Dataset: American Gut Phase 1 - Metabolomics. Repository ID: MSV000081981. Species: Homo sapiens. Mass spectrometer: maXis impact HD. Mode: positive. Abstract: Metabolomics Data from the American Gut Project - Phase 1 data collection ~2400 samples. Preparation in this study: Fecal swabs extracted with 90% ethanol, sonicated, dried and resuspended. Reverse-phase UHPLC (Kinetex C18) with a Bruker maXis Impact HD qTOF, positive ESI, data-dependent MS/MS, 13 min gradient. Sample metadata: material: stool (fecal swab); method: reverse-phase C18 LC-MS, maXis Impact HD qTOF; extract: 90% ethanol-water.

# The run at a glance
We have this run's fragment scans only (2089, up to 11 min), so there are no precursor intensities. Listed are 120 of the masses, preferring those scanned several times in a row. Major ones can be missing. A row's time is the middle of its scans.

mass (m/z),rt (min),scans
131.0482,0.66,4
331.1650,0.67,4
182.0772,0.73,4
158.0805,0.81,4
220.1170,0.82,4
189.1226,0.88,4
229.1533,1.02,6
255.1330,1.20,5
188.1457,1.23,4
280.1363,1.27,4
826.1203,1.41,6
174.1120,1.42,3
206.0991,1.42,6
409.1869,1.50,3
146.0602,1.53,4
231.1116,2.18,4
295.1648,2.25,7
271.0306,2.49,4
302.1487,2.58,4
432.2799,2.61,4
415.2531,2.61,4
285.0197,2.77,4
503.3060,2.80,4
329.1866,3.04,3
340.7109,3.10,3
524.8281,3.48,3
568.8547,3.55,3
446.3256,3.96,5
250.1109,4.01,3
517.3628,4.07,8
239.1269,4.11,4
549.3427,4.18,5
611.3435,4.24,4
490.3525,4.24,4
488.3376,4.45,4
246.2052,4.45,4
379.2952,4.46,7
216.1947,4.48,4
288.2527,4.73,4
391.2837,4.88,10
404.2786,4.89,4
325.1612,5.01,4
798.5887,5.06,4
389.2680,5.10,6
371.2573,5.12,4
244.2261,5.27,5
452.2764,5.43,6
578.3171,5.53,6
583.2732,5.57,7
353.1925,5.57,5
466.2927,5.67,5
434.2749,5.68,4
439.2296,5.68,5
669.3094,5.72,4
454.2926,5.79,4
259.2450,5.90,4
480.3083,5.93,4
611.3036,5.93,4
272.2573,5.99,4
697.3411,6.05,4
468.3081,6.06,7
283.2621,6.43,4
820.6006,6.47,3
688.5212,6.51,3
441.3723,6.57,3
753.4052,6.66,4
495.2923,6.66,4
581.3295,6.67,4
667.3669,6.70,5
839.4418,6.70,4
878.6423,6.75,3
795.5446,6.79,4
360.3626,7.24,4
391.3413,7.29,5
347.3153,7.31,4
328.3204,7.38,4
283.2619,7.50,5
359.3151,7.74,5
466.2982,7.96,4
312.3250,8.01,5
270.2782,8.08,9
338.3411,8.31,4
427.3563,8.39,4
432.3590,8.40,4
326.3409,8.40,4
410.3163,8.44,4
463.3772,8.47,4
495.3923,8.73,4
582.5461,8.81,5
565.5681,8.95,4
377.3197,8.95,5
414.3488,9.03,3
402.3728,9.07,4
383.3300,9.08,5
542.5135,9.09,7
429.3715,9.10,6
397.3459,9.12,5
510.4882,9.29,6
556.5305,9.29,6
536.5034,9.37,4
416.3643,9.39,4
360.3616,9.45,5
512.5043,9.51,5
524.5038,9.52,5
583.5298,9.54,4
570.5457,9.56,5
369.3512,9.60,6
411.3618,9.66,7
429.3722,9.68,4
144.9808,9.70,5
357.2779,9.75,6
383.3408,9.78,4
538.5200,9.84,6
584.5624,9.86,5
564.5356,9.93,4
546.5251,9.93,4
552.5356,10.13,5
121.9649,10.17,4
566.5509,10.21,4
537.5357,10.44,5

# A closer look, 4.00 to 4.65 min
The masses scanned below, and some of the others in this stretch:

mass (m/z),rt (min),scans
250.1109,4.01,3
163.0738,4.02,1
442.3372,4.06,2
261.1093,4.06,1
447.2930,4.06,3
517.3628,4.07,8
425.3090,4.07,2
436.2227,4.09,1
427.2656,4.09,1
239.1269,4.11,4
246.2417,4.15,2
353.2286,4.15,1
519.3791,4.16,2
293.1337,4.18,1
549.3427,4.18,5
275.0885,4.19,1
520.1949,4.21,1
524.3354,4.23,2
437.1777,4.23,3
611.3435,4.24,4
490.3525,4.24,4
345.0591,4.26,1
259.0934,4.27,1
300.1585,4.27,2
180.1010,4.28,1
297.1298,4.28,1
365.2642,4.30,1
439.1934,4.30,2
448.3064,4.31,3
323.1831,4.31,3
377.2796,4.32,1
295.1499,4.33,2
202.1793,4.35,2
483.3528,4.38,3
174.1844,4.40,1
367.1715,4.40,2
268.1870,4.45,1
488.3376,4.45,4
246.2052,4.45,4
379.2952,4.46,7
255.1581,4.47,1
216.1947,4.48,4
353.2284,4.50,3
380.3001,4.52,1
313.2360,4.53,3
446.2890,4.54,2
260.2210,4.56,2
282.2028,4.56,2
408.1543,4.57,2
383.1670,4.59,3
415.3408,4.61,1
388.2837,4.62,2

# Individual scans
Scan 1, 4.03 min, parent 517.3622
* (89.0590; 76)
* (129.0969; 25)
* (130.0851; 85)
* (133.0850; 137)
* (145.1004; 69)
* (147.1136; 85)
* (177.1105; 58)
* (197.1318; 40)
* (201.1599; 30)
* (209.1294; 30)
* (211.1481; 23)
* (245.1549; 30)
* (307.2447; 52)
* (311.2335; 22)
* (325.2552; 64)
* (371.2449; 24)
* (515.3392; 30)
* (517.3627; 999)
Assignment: Small ions: 145.1004 C11H13+, 89.0590 C4H9O2+. No confident formula. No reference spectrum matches.

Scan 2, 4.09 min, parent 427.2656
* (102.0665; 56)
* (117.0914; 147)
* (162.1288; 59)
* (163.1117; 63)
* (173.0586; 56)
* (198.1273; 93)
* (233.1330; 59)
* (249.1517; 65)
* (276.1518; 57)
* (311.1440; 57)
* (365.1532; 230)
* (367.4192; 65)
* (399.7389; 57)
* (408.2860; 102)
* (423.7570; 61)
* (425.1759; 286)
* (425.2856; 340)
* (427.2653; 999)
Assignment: Small ions: 163.1117 C11H15O+, 117.0914 C6H13O2+. No confident formula. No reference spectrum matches.

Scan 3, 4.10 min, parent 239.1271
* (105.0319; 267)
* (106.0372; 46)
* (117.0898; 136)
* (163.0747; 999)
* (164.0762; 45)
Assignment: C13H19O4+; most likely C13H18O4 as [M+H]+. No structure assigned. Class: Benzene and substituted derivatives.
Assigned peaks: 163.0747 C10H11O2+ (loss of C3H8O2); 117.0898 C6H13O2+ (loss of C7H6O2); 105.0319 C7H5O+ (loss of C6H14O3)

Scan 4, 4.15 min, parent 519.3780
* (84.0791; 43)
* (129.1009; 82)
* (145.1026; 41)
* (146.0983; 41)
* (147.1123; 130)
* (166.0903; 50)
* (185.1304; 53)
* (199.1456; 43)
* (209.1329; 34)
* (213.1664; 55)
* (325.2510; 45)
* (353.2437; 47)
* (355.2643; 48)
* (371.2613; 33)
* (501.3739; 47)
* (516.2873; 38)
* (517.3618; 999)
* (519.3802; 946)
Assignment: Ion formula C30H51N2O5+; adduct and structure open. This scan alone may not settle the call.

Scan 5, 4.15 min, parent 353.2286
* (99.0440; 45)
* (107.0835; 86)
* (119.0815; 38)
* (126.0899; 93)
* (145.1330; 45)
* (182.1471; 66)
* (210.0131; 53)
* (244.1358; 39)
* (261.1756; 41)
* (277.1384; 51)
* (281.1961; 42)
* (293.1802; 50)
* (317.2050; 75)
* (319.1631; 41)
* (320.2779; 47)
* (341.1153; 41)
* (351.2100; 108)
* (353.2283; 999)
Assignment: Tentative composition C20H33O5+. This scan alone may not settle the call.

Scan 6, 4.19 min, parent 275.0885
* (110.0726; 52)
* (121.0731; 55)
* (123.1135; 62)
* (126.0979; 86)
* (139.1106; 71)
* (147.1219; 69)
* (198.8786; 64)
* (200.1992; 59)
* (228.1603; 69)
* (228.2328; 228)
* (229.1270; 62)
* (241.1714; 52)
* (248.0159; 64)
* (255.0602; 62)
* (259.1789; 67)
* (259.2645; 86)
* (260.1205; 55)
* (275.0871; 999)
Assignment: Small ions: 147.1219 C5H15N4O+. No confident formula. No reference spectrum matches.

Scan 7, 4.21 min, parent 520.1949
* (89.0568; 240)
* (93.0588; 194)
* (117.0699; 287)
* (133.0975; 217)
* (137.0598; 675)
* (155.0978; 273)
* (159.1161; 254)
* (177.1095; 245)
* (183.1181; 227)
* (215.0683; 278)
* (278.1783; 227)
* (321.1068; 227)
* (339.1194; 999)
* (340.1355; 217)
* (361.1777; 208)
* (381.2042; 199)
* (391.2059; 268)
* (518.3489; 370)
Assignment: Small ions: 159.1161 C12H15+, 117.0699 C9H9+. No confident formula. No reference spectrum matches.

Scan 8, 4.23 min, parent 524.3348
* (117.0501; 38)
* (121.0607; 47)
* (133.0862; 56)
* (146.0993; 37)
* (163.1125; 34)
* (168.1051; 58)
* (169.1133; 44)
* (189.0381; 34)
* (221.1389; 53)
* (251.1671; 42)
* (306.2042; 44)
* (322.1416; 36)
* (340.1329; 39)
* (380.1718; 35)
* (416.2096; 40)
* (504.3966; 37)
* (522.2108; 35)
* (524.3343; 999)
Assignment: Tentative composition C30H47NNaO5+. This ion alone may not settle the call.

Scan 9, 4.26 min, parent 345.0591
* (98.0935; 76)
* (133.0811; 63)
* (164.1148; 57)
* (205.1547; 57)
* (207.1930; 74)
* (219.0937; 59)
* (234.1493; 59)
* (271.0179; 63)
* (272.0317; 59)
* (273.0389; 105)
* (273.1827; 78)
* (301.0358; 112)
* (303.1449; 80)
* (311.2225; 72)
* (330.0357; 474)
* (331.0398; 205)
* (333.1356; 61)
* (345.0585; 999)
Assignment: Tentative composition C17H13O8+.

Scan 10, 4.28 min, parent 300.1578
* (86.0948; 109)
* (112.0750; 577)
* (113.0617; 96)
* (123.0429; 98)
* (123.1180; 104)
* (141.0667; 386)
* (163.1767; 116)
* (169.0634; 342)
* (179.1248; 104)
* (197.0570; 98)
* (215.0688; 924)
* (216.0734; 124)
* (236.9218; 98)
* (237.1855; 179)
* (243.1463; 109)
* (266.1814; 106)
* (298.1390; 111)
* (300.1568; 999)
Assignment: Tentative composition C18H22NO3+.
Assigned peaks: 300.1568 precursor; 215.0688 C13H11O3+ (loss of C5H11N); 197.0570 C13H9O2+ (loss of C5H13NO); 169.0634 C12H9O+ (loss of C6H13NO2); 123.0429 C7H7O2+ (loss of C11H15NO); 112.0750 C6H10NO+ (loss of C12H12O2); 86.0948 C5H12N+

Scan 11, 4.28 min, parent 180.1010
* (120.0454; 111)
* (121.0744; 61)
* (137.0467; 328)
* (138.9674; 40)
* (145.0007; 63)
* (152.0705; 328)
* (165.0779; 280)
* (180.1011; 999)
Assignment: Ion formula C10H14NO2+; adduct and structure open. May be an in-source fragment.
Assigned peaks: 180.1011 precursor; 152.0705 C8H10NO2+ (loss of C2H4)

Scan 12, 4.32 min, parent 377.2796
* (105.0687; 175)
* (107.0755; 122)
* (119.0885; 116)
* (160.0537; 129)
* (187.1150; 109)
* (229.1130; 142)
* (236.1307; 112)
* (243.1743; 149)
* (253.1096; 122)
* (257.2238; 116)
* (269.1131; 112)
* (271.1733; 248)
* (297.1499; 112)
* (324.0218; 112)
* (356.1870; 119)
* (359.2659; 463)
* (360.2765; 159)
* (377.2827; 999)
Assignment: Mass differences fit H2O to 359.2659. No confident formula. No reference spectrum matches.

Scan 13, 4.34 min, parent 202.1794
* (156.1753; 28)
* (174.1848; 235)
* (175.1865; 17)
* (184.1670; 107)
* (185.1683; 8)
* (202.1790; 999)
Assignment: Ion formula C11H24NO2+; adduct and structure open.
Assigned peaks: 202.1790 precursor; 184.1670 C11H22NO+ (loss of H2O); 174.1848 C10H24NO+ (loss of CO)

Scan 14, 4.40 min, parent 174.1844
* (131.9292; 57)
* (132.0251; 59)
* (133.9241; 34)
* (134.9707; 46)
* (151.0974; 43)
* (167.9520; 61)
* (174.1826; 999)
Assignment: Tentative composition C10H24NO+.

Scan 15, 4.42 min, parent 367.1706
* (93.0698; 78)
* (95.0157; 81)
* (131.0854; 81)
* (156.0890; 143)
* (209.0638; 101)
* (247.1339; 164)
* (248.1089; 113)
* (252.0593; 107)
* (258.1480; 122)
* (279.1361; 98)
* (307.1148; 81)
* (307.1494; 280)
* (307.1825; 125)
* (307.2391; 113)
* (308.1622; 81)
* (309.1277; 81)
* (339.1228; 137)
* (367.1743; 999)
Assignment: Mass differences fit C2H4O2 to 307.1494. Small ions: 131.0854 C10H11+, 93.0698 C7H9+. No confident formula. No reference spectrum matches.

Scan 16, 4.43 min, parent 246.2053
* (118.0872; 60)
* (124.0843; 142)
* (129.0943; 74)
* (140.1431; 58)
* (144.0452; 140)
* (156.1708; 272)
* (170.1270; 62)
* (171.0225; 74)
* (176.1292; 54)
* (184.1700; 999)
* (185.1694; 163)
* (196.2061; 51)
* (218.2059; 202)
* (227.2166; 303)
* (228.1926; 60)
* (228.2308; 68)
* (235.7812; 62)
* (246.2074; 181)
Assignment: Tentative composition C13H28NO3+. This scan alone may not settle the call.

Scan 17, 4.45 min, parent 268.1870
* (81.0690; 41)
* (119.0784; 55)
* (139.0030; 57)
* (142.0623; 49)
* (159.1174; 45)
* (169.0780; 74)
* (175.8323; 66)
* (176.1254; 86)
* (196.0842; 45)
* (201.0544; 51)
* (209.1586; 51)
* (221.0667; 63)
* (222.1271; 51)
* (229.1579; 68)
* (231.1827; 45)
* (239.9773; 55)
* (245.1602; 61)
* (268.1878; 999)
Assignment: Ion formula C13H27NNaO3+; adduct and structure open. This ion alone may not settle the call.

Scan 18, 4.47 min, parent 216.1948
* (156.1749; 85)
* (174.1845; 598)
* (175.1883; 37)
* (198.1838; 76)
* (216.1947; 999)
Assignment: C12H26NO2+; most likely C12H25NO2 as [M+H]+. No structure assigned. Class: Carboxylic acids and derivatives.
Assigned peaks: 216.1947 precursor; 198.1838 C12H24NO+ (loss of H2O); 174.1845 C10H24NO+ (loss of C2H2O); 156.1749 C10H22N+ (loss of C2H4O2)
Candidates for C12H25NO2 [M+H]+, with the chance of each: CCCCCCCCN(CCO)C(C)=O (in silico), p=20%; other, p=80%

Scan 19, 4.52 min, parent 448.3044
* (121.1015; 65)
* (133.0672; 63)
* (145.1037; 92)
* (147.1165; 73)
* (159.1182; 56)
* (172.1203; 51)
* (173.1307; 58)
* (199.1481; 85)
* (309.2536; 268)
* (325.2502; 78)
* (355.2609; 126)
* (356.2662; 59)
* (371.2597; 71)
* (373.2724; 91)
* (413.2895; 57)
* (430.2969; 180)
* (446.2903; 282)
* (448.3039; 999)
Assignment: C26H42NO5+; most likely C26H41NO5 as [M+H]+. No structure assigned.
Assigned peaks: 448.3039 precursor; 373.2724 C24H37O3+ (loss of C2H5NO2); 355.2609 C24H35O2+ (loss of C2H7NO3); 325.2502 C23H33O+ (loss of C3H9NO4); 309.2536 C23H33+ (loss of C3H9NO5); 199.1481 C15H19+; 173.1307 C13H17+; 147.1165 C11H15+; 121.1015 C9H13+
Candidates for C26H41NO5 [M+H]+, with the chance of each: CC(CCC(=O)NCC(=O)O)C1CCC2C3CCC4CC(O)CCC4(C)C3CC(=O)C12C (in silico), p=11%; CC(=O)OC1CCC2(C)C(CCC3C2CC(=O)NC2(C)C(C(C)CCC(=O)O)CCC32)C1, p=4%; 7-oxo-glycolithocholate, CC(CCC(=O)NCC(=O)O)C1CCC2C3C(=O)CC4CC(O)CCC4(C)C3CCC12C, p=4%; other, p=81%

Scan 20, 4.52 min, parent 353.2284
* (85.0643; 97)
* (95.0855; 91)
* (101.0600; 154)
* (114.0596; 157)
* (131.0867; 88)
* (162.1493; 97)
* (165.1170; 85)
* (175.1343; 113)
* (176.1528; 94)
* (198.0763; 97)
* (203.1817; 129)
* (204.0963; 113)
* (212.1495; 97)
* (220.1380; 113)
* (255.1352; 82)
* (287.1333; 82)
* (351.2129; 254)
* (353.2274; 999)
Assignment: Tentative composition C20H33O5+. This scan alone may not settle the call.

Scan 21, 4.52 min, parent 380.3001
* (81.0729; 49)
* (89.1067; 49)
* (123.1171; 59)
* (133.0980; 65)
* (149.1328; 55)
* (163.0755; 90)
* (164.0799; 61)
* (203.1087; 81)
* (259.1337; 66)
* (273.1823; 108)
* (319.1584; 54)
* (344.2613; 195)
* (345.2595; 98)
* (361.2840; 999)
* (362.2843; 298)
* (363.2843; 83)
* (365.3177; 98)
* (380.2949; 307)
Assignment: Tentative composition C22H39N2O3+. The selected precursor is its M+1 isotope peak.

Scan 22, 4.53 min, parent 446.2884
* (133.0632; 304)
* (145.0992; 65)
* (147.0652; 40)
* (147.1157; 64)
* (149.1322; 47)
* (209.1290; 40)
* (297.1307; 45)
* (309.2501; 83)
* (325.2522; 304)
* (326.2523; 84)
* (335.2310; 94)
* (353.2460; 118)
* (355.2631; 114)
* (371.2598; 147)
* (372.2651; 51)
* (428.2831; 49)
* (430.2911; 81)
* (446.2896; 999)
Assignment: Tentative composition C26H40NO5+.
Assigned peaks: 446.2896 precursor; 355.2631 C24H35O2+ (loss of C2H5NO3); 353.2460 C24H33O2+ (loss of C2H7NO3); 325.2522 C23H33O+ (loss of C3H7NO4); 149.1322 C11H17+; 147.1157 C11H15+; 147.0652 C6H11O4+; 145.0992 C11H13+; 133.0632 C9H9O+

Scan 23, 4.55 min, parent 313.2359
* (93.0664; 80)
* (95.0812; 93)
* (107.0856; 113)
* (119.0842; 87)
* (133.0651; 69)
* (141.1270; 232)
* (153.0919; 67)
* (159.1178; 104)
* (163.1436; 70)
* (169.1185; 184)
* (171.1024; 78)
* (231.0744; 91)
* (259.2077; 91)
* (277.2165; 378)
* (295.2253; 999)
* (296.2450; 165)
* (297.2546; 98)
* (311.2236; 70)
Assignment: C18H33O4+; most likely C18H32O4 as [M+H]+. No structure assigned.
Assigned peaks: 295.2253 C18H31O3+ (loss of H2O); 277.2165 C18H29O2+ (loss of 2 H2O); 141.1270 C9H17O+ (loss of C9H16O3); 133.0651 C9H9O+; 119.0842 C9H11+; 107.0856 C8H11+

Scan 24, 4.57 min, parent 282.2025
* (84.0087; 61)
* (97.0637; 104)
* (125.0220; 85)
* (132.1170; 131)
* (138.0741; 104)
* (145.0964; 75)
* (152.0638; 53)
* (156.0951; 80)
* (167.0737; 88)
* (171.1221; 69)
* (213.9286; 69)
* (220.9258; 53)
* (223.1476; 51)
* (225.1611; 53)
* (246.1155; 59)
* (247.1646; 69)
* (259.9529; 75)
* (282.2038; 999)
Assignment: Ion formula C14H29NNaO3+; adduct and structure open. This ion alone may not settle the call.

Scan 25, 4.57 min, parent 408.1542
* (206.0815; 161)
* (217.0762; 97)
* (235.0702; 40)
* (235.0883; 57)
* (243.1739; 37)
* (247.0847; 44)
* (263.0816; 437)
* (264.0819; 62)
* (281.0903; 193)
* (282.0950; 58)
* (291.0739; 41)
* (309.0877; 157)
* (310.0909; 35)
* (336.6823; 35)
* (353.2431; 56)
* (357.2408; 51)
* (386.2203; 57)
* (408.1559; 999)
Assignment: C22H22N3O5+; most likely C22H21N3O5 as [M+H]+. No structure assigned. This scan alone may not settle the call.
Assigned peaks: 408.1559 precursor; 291.0739 C17H11N2O3+ (loss of C5H11NO2); 281.0903 C16H13N2O3+ (loss of C6H9NO2); 263.0816 C16H11N2O2+ (loss of C6H11NO3); 247.0847 C16H11N2O+ (loss of C6H11NO4); 235.0702 C11H11N2O4+ (loss of C11H11NO); 217.0762 C15H9N2+ (loss of C7H13NO5); 206.0815 C11H12NO3+
Candidates for C22H21N3O5 [M+H]+, with the chance of each: CC(C)C(NC(=O)c1cc2c([nH]c3ccccc32)c(-c2ccc(CO)o2)n1)C(=O)O (in silico), p=15%; other, p=85%

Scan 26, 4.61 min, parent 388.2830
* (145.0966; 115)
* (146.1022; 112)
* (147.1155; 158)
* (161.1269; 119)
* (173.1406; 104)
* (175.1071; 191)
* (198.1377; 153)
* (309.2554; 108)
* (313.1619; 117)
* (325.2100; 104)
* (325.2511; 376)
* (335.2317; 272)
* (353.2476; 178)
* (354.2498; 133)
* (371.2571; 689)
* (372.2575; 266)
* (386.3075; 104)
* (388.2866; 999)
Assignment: Mass differences fit NH3 to 371.2571. No confident formula. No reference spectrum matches.

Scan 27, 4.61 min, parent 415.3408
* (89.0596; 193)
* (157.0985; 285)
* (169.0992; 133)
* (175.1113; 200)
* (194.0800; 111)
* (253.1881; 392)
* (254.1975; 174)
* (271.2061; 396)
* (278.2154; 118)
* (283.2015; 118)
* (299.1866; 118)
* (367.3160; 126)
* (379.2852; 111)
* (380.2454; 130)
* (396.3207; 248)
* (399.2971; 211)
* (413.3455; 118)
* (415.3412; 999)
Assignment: Small ions: 89.0596 C4H9O2+. No confident formula. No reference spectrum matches.

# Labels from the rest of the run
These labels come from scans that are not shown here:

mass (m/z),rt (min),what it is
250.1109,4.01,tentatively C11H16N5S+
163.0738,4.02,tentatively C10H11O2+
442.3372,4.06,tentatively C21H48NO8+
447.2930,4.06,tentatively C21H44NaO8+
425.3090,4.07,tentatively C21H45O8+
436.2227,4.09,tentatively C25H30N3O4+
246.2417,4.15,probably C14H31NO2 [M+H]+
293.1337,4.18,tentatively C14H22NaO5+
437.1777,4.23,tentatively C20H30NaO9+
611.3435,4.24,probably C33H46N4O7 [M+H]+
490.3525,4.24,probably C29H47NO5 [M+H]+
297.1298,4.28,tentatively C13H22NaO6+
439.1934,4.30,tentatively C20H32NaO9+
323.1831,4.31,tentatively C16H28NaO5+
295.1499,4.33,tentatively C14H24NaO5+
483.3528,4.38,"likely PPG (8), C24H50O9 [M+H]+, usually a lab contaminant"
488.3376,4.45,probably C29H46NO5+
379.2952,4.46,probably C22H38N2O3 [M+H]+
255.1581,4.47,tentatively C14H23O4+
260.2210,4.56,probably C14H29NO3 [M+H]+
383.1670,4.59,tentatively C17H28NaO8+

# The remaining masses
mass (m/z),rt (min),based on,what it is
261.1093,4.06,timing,probably [M+Na]+ of the molecule that gives 239.1269 (C13H18O4)
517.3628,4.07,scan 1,not assigned
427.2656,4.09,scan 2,not assigned
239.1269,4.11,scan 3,probably C13H18O4 [M+H]+
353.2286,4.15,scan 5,tentatively C20H33O5+
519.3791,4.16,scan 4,probably C30H51N2O5+
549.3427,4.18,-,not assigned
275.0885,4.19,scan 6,not assigned
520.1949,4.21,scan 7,not assigned
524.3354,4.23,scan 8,tentatively C30H47NNaO5+
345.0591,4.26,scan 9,tentatively C17H13O8+
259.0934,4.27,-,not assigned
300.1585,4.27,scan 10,tentatively C18H22NO3+
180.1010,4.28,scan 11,C10H14NO2+
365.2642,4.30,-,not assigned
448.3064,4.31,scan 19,probably C26H41NO5 [M+H]+
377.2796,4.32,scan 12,not assigned
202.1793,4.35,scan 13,C11H24NO2+
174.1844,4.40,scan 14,tentatively C10H24NO+
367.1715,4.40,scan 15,not assigned
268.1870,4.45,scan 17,probably C13H27NNaO3+
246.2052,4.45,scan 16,tentatively C13H28NO3+
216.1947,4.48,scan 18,probably C12H25NO2 [M+H]+
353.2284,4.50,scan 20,tentatively C20H33O5+
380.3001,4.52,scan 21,perhaps an isotope peak of C22H39N2O3+
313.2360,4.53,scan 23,probably C18H32O4 [M+H]+
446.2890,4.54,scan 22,tentatively C26H40NO5+
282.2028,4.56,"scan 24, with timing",probably [M+Na]+ of the molecule that gives 260.2210 (C14H29NO3)
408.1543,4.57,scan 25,probably C22H21N3O5 [M+H]+
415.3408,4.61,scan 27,not assigned
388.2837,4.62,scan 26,not assigned

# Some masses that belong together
- At 4.11 min, 2 masses probably come from one molecule, C13H18O4: 239.1269 [M+H]+ and 261.1093 [M+Na]+.
- At 4.56 min, 2 masses probably come from one molecule, C14H29NO3: 260.2210 [M+H]+ and 282.2028 [M+Na]+.